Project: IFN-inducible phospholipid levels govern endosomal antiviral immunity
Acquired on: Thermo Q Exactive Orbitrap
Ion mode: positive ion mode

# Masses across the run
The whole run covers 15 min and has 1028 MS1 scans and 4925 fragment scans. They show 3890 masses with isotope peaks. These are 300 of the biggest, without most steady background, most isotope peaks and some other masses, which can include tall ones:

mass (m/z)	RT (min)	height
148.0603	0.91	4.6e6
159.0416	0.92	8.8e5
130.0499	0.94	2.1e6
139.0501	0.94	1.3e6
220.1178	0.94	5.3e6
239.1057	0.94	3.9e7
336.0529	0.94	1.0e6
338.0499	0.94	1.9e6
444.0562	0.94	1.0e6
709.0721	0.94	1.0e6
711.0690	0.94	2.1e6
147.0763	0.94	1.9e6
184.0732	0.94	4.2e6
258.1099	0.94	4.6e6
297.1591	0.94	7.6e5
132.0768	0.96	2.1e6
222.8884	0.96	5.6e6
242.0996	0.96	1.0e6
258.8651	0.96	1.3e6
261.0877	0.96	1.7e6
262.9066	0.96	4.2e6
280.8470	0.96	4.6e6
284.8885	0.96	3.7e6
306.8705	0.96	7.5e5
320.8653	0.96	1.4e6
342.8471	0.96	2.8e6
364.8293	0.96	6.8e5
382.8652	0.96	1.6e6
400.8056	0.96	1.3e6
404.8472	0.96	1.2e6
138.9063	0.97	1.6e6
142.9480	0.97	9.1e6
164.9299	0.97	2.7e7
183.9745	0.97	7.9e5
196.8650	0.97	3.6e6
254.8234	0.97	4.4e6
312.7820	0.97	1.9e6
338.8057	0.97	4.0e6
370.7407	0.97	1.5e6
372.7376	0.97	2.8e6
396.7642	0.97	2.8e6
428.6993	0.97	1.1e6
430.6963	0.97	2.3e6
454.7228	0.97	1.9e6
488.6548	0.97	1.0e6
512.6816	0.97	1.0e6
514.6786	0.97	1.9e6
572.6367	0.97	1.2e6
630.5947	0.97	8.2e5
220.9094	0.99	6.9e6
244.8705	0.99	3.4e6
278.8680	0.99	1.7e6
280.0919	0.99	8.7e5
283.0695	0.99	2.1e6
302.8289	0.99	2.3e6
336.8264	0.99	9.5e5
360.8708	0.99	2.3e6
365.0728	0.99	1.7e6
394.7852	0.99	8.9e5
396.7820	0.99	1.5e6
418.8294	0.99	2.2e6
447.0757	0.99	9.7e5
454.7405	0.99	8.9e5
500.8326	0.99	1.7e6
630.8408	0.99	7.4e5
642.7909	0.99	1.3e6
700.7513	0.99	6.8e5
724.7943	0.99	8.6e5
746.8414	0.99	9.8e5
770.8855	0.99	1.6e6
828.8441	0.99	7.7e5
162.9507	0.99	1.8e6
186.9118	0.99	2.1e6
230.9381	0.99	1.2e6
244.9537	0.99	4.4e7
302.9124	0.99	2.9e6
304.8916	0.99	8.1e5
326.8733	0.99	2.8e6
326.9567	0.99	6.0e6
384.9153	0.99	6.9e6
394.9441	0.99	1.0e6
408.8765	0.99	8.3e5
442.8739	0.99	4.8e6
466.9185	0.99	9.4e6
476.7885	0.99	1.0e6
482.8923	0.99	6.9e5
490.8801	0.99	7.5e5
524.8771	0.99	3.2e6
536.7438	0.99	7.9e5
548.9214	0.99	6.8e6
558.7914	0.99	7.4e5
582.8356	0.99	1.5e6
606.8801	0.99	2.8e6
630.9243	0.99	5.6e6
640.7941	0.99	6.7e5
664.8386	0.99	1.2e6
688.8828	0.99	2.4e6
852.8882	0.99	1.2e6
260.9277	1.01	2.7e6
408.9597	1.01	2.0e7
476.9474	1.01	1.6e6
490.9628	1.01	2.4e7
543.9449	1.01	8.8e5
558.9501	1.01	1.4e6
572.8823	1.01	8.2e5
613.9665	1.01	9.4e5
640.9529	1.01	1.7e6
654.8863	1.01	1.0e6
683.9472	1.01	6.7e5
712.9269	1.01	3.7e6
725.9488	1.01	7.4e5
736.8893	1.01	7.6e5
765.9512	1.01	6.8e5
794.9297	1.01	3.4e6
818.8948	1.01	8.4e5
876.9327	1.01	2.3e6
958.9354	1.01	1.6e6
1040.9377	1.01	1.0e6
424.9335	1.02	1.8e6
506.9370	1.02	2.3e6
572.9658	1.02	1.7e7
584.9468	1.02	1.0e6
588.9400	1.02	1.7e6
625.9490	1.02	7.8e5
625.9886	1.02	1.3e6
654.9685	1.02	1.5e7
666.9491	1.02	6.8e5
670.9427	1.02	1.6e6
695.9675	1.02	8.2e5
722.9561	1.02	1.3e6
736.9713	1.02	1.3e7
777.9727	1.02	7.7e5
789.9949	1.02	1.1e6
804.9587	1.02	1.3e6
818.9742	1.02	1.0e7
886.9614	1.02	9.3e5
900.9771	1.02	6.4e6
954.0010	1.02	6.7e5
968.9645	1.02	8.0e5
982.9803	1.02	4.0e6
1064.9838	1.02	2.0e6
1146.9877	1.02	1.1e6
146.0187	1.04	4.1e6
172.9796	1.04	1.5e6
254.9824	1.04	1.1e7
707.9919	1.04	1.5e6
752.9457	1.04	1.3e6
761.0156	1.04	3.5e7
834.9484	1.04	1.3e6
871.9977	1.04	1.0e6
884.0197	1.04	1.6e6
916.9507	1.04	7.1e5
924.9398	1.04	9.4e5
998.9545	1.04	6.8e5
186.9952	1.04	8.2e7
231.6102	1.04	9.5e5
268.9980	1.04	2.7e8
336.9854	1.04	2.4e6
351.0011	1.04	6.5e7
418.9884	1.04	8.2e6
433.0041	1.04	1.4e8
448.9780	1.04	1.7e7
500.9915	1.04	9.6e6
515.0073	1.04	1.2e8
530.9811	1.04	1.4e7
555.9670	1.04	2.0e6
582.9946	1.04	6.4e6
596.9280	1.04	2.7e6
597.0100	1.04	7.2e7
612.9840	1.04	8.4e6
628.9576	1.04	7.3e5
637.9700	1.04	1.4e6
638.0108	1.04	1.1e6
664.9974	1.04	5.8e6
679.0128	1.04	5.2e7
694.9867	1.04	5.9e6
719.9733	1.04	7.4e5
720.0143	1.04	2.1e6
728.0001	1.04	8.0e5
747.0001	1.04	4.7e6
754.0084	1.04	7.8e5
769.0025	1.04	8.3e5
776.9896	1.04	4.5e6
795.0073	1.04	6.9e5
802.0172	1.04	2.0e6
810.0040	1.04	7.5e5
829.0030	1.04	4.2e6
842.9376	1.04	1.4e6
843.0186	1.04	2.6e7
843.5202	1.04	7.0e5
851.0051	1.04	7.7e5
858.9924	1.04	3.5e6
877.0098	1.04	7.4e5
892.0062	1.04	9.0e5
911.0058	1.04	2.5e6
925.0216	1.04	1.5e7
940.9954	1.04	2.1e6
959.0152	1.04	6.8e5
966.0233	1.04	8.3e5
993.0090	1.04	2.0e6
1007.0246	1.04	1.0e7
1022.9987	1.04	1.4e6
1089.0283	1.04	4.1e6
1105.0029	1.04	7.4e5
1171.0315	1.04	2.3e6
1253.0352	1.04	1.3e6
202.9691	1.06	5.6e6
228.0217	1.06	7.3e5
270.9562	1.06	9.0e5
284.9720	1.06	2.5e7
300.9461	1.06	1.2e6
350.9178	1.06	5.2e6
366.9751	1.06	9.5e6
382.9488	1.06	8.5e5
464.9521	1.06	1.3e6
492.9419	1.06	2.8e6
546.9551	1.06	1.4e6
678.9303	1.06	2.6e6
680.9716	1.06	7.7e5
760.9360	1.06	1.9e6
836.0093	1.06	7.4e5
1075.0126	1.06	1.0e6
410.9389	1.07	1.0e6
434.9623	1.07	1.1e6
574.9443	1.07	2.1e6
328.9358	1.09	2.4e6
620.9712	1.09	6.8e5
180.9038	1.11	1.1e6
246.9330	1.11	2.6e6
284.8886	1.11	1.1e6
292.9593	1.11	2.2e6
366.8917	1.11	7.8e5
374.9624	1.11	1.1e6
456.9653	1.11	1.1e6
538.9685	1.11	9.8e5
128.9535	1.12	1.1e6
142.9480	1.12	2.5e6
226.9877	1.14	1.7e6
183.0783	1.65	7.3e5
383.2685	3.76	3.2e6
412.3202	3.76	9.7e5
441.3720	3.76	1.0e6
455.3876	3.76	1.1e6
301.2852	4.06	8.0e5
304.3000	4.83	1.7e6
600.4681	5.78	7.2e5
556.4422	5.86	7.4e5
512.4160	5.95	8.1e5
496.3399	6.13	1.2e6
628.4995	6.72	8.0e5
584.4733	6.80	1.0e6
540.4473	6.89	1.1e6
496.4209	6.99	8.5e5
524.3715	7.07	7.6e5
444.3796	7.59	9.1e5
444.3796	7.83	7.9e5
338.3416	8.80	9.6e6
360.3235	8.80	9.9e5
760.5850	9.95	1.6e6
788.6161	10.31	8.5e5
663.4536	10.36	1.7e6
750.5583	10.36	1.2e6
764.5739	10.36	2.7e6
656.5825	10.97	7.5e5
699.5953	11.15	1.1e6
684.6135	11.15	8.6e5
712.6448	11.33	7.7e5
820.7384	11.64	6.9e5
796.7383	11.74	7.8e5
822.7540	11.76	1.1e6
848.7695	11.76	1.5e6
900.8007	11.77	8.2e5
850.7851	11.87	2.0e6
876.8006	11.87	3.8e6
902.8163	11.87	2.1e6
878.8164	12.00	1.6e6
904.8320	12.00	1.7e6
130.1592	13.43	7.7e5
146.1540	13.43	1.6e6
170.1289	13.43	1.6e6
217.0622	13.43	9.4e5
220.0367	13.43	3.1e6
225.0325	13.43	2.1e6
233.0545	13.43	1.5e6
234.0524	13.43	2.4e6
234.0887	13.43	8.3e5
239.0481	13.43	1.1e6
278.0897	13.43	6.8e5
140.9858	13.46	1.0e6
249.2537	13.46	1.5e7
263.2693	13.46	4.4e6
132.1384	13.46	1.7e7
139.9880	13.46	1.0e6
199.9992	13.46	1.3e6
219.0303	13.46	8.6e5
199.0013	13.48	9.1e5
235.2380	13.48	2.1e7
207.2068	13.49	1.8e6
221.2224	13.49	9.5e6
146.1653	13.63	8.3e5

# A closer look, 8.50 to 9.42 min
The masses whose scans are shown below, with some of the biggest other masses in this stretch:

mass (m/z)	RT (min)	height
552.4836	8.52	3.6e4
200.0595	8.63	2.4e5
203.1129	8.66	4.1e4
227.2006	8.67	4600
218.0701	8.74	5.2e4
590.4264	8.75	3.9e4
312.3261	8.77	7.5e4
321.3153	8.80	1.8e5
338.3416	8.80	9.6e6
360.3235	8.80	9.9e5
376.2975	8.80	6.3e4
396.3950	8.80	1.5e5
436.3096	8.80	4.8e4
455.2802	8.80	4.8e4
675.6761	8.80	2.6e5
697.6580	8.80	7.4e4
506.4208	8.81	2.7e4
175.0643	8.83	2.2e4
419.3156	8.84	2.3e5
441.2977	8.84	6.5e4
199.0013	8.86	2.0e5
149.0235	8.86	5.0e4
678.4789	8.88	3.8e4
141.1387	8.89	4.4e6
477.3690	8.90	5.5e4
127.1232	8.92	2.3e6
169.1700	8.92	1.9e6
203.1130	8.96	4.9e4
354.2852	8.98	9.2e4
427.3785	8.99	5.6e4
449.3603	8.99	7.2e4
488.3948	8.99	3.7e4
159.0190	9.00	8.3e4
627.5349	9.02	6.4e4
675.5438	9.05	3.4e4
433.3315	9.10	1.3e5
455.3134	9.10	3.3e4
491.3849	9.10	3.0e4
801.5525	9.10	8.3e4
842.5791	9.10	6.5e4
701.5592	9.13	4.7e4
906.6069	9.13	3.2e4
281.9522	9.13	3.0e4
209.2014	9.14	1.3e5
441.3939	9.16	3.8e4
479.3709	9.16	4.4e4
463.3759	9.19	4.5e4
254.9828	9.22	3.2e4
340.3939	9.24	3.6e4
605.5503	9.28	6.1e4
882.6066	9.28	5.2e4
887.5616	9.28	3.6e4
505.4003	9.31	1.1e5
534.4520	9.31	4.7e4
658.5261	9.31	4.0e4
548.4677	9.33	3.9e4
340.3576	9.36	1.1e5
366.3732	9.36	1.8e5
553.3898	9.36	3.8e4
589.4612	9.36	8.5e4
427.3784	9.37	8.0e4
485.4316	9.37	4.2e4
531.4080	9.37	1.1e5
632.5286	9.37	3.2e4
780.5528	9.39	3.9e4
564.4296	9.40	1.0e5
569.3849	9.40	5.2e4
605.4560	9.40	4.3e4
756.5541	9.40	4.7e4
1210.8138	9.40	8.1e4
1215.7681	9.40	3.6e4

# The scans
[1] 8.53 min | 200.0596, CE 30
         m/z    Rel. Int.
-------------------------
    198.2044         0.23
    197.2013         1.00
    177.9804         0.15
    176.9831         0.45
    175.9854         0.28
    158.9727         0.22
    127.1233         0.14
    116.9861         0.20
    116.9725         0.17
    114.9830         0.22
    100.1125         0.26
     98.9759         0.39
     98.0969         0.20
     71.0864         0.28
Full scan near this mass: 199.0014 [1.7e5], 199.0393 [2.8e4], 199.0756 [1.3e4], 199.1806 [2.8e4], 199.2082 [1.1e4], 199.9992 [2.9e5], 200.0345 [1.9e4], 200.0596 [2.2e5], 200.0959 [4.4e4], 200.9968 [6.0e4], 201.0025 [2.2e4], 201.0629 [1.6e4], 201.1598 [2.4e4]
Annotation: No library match. Formula: undetermined. The spectrum may be mixed.

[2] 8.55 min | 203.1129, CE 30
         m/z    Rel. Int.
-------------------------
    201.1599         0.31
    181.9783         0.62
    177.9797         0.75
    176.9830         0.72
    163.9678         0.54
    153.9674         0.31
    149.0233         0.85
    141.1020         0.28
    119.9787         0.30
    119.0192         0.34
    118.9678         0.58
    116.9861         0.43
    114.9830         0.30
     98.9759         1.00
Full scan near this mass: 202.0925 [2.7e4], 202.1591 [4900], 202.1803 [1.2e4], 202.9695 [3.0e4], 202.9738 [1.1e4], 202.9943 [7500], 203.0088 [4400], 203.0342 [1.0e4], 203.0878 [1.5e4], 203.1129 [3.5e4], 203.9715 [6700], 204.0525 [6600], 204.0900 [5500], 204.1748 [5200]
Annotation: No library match. Formula: undetermined. The spectrum may be mixed.

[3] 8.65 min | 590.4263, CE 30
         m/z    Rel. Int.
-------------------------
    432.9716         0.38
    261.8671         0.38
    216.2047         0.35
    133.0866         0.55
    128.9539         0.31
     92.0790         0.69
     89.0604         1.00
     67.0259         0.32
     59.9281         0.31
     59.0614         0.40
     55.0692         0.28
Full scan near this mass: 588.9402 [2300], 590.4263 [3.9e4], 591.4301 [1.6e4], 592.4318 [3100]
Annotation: [M+NH4]+ of C31H56O9; best candidate, uncertain: CCCCCCCCCc1ccc(OCCOCCOCCOCCOCCOCCOCCOCCO)cc1. Some main peaks are unassigned, so the spectrum may be mixed.

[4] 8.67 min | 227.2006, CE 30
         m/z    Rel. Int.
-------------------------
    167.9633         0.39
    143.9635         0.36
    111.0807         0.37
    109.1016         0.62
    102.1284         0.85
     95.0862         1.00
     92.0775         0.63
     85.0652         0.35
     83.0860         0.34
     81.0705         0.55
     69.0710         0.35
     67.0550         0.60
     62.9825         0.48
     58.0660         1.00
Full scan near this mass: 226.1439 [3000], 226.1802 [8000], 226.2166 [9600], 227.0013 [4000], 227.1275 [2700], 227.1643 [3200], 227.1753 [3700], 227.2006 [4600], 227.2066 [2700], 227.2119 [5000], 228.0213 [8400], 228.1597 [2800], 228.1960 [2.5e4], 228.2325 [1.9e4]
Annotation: Ion formula probably C14H27O2+. The spectrum may be mixed.
Peak assignments: 111.0807: C7H11O+; 109.1016: C8H13+; 95.0862: C7H11+; 85.0652: C5H9O+; 83.0860: C6H11+; 81.0705: C6H9+; 69.0710: C5H9+; 67.0550: C5H7+

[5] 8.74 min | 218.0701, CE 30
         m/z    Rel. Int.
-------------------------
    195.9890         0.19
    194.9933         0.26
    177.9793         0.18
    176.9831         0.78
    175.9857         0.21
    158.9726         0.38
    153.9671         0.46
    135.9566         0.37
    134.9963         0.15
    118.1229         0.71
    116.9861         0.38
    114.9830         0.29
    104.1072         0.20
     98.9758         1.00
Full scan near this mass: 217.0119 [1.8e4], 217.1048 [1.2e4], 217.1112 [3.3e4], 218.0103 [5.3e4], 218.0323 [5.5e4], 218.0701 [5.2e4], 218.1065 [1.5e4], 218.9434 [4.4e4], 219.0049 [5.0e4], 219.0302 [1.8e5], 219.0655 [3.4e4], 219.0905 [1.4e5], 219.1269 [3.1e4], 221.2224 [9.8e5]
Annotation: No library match. Formula: undetermined. The spectrum may be mixed.

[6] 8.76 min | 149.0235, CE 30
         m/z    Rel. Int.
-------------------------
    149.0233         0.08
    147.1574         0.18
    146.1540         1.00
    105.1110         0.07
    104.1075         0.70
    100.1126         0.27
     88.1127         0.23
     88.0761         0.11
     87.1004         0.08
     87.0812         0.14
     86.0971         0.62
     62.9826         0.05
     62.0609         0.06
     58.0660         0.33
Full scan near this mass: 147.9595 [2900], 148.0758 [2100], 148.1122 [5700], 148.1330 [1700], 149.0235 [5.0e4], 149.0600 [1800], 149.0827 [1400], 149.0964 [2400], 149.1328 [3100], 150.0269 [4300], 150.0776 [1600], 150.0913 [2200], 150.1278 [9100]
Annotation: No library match. Formula: undetermined.

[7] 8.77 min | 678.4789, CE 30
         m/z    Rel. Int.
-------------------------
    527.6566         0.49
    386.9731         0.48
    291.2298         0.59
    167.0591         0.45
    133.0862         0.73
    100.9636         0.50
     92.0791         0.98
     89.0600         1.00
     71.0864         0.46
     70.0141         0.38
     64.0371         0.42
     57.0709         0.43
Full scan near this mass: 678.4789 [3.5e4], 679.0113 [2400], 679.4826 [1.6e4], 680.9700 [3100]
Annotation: Ion formula probably C35H68NO11+.

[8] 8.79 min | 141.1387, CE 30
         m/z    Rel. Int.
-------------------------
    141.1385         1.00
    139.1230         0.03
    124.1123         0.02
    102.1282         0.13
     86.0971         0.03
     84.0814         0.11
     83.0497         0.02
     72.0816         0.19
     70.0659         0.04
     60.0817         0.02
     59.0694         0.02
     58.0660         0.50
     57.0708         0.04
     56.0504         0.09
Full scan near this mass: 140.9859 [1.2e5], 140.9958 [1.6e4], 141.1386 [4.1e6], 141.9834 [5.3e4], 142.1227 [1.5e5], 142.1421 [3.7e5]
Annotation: C8H17N2+; most likely C8H16N2 as [M+H]+. No structure assigned.
Peak assignments: 141.1385: C8H17N2+ (precursor); 102.1282: C6H16N+ (C2HN lost); 86.0971: C5H12N+ (C3H5N lost); 84.0814: C5H10N+ (C3H7N lost); 72.0816: C4H10N+ (C4H7N lost); 70.0659: C4H8N+ (C4H9N lost); 58.0660: C3H8N+ (C5H9N lost); 57.0708: C4H9+ (C4H8N2 lost); 56.0504: C3H6N+ (C5H11N lost)

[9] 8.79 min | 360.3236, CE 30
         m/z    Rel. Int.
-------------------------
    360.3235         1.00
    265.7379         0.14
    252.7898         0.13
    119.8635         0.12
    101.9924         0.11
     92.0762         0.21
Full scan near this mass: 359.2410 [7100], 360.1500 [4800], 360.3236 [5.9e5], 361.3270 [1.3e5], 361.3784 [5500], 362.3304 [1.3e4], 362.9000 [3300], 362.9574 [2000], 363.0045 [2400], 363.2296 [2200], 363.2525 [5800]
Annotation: Composition C22H43NNaO+; not identified further. This ion alone may not settle the call.

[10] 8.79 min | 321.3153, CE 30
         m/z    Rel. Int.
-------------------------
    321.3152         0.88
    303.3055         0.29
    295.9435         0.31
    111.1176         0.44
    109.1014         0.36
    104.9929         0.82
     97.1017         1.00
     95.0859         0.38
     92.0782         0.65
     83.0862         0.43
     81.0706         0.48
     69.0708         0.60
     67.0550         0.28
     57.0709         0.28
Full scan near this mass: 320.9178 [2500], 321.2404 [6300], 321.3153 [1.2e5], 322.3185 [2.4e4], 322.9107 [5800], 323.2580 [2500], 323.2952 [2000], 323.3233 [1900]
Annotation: Composition C22H41O+; not identified further. This ion alone may not settle the call.
Peak assignments: 321.3152: C22H41O+ (precursor); 303.3055: C22H39+ (H2O lost); 111.1176: C8H15+; 109.1014: C8H13+; 97.1017: C7H13+; 95.0859: C7H11+; 83.0862: C6H11+; 81.0706: C6H9+; 69.0708: C5H9+; 67.0550: C5H7+; 57.0709: C4H9+

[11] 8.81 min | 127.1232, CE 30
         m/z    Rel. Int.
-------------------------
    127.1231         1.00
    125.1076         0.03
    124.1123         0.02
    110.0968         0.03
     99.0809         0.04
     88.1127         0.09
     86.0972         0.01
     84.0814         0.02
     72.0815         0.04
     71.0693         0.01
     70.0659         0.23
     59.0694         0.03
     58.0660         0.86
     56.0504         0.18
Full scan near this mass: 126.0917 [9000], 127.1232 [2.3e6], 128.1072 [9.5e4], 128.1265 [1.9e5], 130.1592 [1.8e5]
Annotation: C7H15N2+; most likely C7H14N2 as [M+H]+. No structure assigned.
Peak assignments: 127.1231: C7H15N2+ (precursor); 88.1127: C5H14N+ (C2HN lost); 72.0815: C4H10N+ (C3H5N lost); 70.0659: C4H8N+ (C3H7N lost); 58.0660: C3H8N+ (C4H7N lost); 56.0504: C3H6N+ (C4H9N lost)

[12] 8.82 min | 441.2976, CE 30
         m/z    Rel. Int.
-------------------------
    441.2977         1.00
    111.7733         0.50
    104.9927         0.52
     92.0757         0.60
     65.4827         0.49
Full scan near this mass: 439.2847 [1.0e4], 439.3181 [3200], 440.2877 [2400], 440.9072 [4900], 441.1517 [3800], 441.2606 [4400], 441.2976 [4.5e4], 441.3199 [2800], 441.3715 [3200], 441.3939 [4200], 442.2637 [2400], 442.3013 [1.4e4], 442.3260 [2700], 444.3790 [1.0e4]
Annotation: Composition C26H42NaO4+; not identified further. This ion alone may not settle the call. Some main peaks are unassigned, so the spectrum may be mixed.

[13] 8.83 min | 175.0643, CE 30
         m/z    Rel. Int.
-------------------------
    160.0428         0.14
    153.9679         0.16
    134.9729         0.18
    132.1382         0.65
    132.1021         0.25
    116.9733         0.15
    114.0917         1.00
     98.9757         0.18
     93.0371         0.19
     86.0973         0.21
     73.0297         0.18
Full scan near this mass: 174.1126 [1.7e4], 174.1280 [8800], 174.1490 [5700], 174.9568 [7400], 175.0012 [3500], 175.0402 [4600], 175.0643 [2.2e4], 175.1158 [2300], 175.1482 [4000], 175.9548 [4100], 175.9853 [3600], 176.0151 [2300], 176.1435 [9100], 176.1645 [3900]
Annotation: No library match. Formula: undetermined. Low-mass fragments fit 114.0917 C6H12NO+, 86.0973 C5H12N+. The spectrum may be mixed.

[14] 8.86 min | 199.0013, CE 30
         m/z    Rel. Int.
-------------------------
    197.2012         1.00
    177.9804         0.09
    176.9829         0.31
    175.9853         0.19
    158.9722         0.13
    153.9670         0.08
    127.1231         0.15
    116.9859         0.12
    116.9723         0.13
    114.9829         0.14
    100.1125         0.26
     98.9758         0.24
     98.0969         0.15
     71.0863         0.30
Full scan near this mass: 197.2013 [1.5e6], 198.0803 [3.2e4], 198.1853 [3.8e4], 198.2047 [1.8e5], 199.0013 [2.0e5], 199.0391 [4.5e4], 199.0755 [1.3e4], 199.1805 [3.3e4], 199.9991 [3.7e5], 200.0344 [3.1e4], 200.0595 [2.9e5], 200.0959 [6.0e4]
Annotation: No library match. Formula: undetermined. The spectrum may be mixed.

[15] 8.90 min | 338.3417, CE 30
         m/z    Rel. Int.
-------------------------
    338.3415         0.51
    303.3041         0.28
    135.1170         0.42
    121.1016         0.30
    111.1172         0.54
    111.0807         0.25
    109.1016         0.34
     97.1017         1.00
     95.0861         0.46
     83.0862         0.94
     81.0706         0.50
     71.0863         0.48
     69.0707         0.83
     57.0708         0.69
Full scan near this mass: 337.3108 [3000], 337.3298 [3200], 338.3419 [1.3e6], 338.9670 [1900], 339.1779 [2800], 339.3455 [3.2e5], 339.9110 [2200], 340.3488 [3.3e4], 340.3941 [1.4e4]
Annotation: Comes out with scan 9, and together they fit one molecule, C22H43NO, as [M+Na]+ there and [M+H]+ here. Probably FA 22:1 amide, C22H43NO, as [M+H]+.
Peak assignments: 338.3415: C22H44NO+ (precursor); 135.1170: C10H15+; 121.1016: C9H13+; 111.1172: C8H15+; 111.0807: C7H11O+; 109.1016: C8H13+; 97.1017: C7H13+; 95.0861: C7H11+; 83.0862: C6H11+; 81.0706: C6H9+; 71.0863: C5H11+; 69.0707: C5H9+; 57.0708: C4H9+

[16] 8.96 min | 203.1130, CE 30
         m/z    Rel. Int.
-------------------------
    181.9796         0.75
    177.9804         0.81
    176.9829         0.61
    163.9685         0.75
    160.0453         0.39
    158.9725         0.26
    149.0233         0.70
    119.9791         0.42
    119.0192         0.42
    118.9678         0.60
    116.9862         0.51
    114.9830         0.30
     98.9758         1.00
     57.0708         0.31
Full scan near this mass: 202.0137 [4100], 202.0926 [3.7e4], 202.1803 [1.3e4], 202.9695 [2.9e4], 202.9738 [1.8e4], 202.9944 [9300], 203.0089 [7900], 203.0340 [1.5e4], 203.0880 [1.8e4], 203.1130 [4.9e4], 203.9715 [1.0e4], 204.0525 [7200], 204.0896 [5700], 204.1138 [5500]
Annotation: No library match. Formula: undetermined. The spectrum may be mixed.

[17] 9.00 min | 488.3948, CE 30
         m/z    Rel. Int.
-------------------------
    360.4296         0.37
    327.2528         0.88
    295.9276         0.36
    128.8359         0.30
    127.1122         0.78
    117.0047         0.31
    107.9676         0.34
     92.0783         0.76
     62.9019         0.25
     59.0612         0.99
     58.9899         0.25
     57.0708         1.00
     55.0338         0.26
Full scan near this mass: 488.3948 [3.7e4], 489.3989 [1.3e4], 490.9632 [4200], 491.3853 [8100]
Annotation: Ion formula probably C27H54NO6+.

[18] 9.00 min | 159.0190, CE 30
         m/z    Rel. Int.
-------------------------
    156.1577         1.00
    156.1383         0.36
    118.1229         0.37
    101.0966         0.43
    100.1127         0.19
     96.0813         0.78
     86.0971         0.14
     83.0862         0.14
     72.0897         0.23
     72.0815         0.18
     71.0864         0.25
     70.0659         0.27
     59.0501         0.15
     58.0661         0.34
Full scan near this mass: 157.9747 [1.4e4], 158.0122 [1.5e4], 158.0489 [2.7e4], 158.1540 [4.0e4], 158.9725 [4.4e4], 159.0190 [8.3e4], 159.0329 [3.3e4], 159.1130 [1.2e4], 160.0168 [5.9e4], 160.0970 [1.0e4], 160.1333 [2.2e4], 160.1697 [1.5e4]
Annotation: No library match. Formula: undetermined. The spectrum may be mixed.

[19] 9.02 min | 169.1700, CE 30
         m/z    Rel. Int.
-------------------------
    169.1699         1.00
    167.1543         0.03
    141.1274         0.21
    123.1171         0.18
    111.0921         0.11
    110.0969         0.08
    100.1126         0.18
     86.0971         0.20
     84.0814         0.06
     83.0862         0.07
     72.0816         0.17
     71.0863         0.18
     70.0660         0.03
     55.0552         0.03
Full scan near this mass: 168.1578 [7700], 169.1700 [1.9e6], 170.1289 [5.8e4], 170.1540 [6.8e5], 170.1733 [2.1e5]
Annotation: Ion formula probably C10H21N2+.
Peak assignments: 169.1699: C10H21N2+ (precursor); 123.1171: C9H15+ (CH6N2 lost); 111.0921: C6H11N2+ (C4H10 lost); 110.0969: C7H12N+ (C3H9N lost); 100.1126: C6H14N+ (C4H7N lost); 86.0971: C5H12N+ (C5H9N lost); 84.0814: C5H10N+ (C5H11N lost); 83.0862: C6H11+ (C4H10N2 lost); 72.0816: C4H10N+ (C6H11N lost); 71.0863: C5H11+ (C5H10N2 lost); 70.0660: C4H8N+ (C6H13N lost); 55.0552: C4H7+

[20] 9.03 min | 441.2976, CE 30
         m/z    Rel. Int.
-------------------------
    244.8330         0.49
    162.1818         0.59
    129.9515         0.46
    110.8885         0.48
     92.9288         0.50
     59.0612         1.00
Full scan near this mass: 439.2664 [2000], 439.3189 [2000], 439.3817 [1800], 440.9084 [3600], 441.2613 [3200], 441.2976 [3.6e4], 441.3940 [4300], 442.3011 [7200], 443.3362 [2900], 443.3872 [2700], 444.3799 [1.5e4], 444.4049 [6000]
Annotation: Composition C26H42NaO4+; not identified further. This ion alone may not settle the call. Some main peaks are unassigned, so the spectrum may be mixed.

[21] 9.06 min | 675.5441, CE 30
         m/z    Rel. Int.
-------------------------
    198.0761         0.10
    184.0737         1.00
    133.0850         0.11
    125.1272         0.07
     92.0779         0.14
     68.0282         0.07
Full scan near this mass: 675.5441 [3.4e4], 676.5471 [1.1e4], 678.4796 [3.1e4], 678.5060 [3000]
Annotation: [M+H]+ of SM 32:1;O2, C37H75N2O6P (rule-based lipid annotation).
Peak assignments: 184.0737: C5H15NO4P+

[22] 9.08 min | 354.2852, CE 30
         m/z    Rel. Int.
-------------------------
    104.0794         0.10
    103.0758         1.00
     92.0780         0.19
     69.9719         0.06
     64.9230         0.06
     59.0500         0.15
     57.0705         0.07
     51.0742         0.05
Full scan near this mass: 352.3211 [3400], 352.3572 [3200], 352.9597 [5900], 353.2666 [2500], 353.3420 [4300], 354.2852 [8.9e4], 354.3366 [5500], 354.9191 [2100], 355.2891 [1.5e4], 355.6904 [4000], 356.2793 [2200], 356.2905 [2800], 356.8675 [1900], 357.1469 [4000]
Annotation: C17H40NO6+; most likely C17H36O6 as [M+NH4]+. No structure assigned. This scan alone may not settle the call.
Peak assignments: 103.0758: C5H11O2+; 59.0500: C3H7O+; 57.0705: C4H9+
Chance of each structure for C17H36O6 [M+NH4]+: CCCCOCCOCCOCOCCOCCOCCCC: 0.38; other: 0.62

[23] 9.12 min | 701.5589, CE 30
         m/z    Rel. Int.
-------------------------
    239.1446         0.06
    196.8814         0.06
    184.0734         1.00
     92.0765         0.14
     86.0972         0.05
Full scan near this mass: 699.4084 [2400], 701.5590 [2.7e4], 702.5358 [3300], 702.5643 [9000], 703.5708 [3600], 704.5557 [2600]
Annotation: SM 34:2;O2, C39H77N2O6P, [M+H]+; sphingomyelin by its class-specific fragments. Only the total of carbons and double bonds is known.
Peak assignments: 239.1446: C17H19O+; 184.0734: C5H15NO4P+; 86.0972: C5H12N+

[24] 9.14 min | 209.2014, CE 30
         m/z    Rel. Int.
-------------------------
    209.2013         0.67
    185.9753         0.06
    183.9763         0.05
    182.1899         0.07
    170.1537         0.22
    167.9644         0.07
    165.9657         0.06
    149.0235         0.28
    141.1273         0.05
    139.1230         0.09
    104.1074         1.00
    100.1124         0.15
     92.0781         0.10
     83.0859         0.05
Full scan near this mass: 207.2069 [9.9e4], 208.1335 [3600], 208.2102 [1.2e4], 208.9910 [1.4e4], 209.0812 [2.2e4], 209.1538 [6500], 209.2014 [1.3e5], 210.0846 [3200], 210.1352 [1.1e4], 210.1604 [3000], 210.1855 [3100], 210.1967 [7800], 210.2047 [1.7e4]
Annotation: Ion formula probably C13H25N2+. The call may need more than this one scan. Some main peaks are unassigned, so the spectrum may be mixed.

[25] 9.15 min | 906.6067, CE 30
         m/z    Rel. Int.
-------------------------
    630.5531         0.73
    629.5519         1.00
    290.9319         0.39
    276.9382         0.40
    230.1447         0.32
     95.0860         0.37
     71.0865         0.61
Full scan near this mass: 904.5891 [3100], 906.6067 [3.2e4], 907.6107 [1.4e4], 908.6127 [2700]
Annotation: phosphatidylinositol; PI 38:3; C47H85O13P; [M+NH4]+.
Peak assignments: 629.5519: C41H73O4+; 95.0860: C7H11+; 71.0865: C5H11+

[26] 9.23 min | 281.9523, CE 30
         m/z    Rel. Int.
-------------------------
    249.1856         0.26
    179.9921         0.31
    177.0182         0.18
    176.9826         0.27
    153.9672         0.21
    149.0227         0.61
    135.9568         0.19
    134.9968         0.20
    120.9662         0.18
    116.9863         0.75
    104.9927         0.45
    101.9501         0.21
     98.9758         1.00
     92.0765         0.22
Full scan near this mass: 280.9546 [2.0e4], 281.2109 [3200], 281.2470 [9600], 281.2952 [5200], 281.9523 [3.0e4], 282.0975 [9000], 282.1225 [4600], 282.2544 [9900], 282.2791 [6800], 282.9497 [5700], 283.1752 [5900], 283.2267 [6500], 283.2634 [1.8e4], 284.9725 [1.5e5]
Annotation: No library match. Formula: undetermined. The spectrum may be mixed.

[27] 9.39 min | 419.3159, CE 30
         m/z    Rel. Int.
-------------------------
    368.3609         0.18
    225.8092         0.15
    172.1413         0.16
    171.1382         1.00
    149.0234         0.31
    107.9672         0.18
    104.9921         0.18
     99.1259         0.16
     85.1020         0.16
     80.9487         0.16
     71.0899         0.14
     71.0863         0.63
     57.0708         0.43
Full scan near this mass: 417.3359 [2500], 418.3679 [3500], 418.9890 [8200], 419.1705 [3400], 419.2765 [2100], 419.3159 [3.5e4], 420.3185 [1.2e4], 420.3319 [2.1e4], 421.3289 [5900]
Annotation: C26H43O4+; most likely C26H42O4 as [M+H]+. No structure assigned.
Peak assignments: 171.1382: C10H19O2+; 149.0234: C8H5O3+; 85.1020: C6H13+; 71.0863: C5H11+; 57.0708: C4H9+
Chance of each structure for C26H42O4 [M+H]+: Octyl decyl phthalate, CCCCCCCCCCOC(=O)c1ccccc1C(=O)OCCCCCCCC: 0.06; Diisononyl phthalate, CC(C)CCCCCCOC(=O)c1ccccc1C(=O)OCCCCCCC(C)C: 0.04; other: 0.90

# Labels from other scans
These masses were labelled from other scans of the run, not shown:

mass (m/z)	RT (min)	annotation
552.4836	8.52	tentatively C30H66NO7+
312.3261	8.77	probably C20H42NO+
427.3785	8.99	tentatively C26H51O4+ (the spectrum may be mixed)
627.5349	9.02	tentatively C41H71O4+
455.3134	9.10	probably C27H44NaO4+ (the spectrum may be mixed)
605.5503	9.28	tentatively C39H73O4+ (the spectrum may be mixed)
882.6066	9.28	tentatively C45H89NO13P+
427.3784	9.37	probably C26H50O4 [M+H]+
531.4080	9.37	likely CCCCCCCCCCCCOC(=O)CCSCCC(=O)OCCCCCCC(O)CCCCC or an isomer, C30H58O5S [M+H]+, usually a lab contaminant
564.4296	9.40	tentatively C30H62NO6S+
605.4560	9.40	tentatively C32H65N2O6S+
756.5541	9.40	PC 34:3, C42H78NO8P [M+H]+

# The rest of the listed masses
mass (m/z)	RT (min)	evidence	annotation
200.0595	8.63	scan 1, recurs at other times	unknown (perhaps background, or a peak's tail)
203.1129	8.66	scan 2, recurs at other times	unknown (perhaps background, or a peak's tail)
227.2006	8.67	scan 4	tentatively C14H27O2+ (the spectrum may be mixed)
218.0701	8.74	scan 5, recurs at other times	unknown (perhaps background, or a peak's tail)
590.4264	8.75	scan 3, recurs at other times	tentatively CCCCCCCCCc1ccc(OCCOCCOCCOCCOCCOCCOCCOCCO)cc1, C31H56O9 [M+NH4]+ (the spectrum may be mixed), usually a lab contaminant (perhaps background, or a peak's tail)
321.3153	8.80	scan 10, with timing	probably [M+H-NH3]+ of the molecule that gives 338.3416 (likely FA 22:1 amide), usually a lab contaminant
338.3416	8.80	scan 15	likely FA 22:1 amide, C22H43NO [M+H]+, usually a lab contaminant
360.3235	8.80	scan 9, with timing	probably [M+Na]+ of the molecule that gives 338.3416 (likely FA 22:1 amide), usually a lab contaminant
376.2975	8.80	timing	probably [M+K]+ of the molecule that gives 338.3416 (likely FA 22:1 amide), usually a lab contaminant
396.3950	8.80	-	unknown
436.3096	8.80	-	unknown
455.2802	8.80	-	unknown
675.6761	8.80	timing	probably [2M+H]+ of the molecule that gives 338.3416 (likely FA 22:1 amide), usually a lab contaminant
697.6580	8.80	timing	probably [2M+Na]+ of the molecule that gives 338.3416 (likely FA 22:1 amide), usually a lab contaminant
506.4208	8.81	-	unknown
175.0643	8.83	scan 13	unknown
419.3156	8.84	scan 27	probably C26H42O4 [M+H]+
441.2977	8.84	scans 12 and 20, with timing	probably [M+Na]+ of the molecule that gives 419.3156 (C26H42O4)
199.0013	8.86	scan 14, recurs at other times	unknown (perhaps background, or a peak's tail)
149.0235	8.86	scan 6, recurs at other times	unknown (perhaps background, or a peak's tail)
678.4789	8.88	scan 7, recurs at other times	tentatively C35H68NO11+ (perhaps background, or a peak's tail)
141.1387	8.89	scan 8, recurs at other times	probably C8H16N2 [M+H]+ (perhaps background, or a peak's tail)
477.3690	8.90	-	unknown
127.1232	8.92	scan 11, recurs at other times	probably C7H14N2 [M+H]+ (perhaps background, or a peak's tail)
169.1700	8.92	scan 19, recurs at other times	tentatively C10H21N2+ (perhaps background, or a peak's tail)
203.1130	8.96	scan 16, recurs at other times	unknown (perhaps background, or a peak's tail)
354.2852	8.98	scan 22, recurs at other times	probably C17H36O6 [M+NH4]+ (perhaps background, or a peak's tail)
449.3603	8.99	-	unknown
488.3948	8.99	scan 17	tentatively C27H54NO6+
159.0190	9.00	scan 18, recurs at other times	unknown (perhaps background, or a peak's tail)
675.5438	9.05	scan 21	SM 32:1;O2, C37H75N2O6P [M+H]+
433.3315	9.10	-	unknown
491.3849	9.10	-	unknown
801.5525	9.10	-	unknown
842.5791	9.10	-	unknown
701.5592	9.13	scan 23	SM 34:2;O2, C39H77N2O6P [M+H]+
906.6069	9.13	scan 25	PI 38:3, C47H85O13P [M+NH4]+
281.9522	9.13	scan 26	unknown
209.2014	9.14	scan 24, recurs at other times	tentatively C13H25N2+ (the spectrum may be mixed) (perhaps background, or a peak's tail)
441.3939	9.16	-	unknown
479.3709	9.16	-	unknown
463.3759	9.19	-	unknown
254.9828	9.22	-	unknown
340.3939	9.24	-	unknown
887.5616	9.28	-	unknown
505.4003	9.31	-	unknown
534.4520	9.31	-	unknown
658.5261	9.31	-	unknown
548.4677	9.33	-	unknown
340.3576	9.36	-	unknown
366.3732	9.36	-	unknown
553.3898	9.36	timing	probably [M+Na]+ of the molecule that gives 531.4080 (likely CCCCCCCCCCCCOC(=O)CCSCCC(=O)OCCCCCCC(O)CCCCC or an isomer), usually a lab contaminant
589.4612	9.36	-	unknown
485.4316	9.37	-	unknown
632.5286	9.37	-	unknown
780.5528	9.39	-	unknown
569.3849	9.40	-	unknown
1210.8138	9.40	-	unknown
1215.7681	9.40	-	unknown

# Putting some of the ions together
- At 8.80 min, 6 masses probably come from one molecule, likely FA 22:1 amide (C22H43NO), usually a lab contaminant: 338.3416 [M+H]+, 360.3235 [M+Na]+, 376.2975 [M+K]+, 675.6761 [2M+H]+, 697.6580 [2M+Na]+ and 321.3153 [M+H-NH3]+.
- At 8.84 min, 2 masses probably come from one molecule, C26H42O4: 419.3156 [M+H]+ and 441.2977 [M+Na]+.
- At 9.37 min, 2 masses probably come from one molecule, likely CCCCCCCCCCCCOC(=O)CCSCCC(=O)OCCCCCCC(O)CCCCC or an isomer (C30H58O5S), usually a lab contaminant: 531.4080 [M+H]+ and 553.3898 [M+Na]+.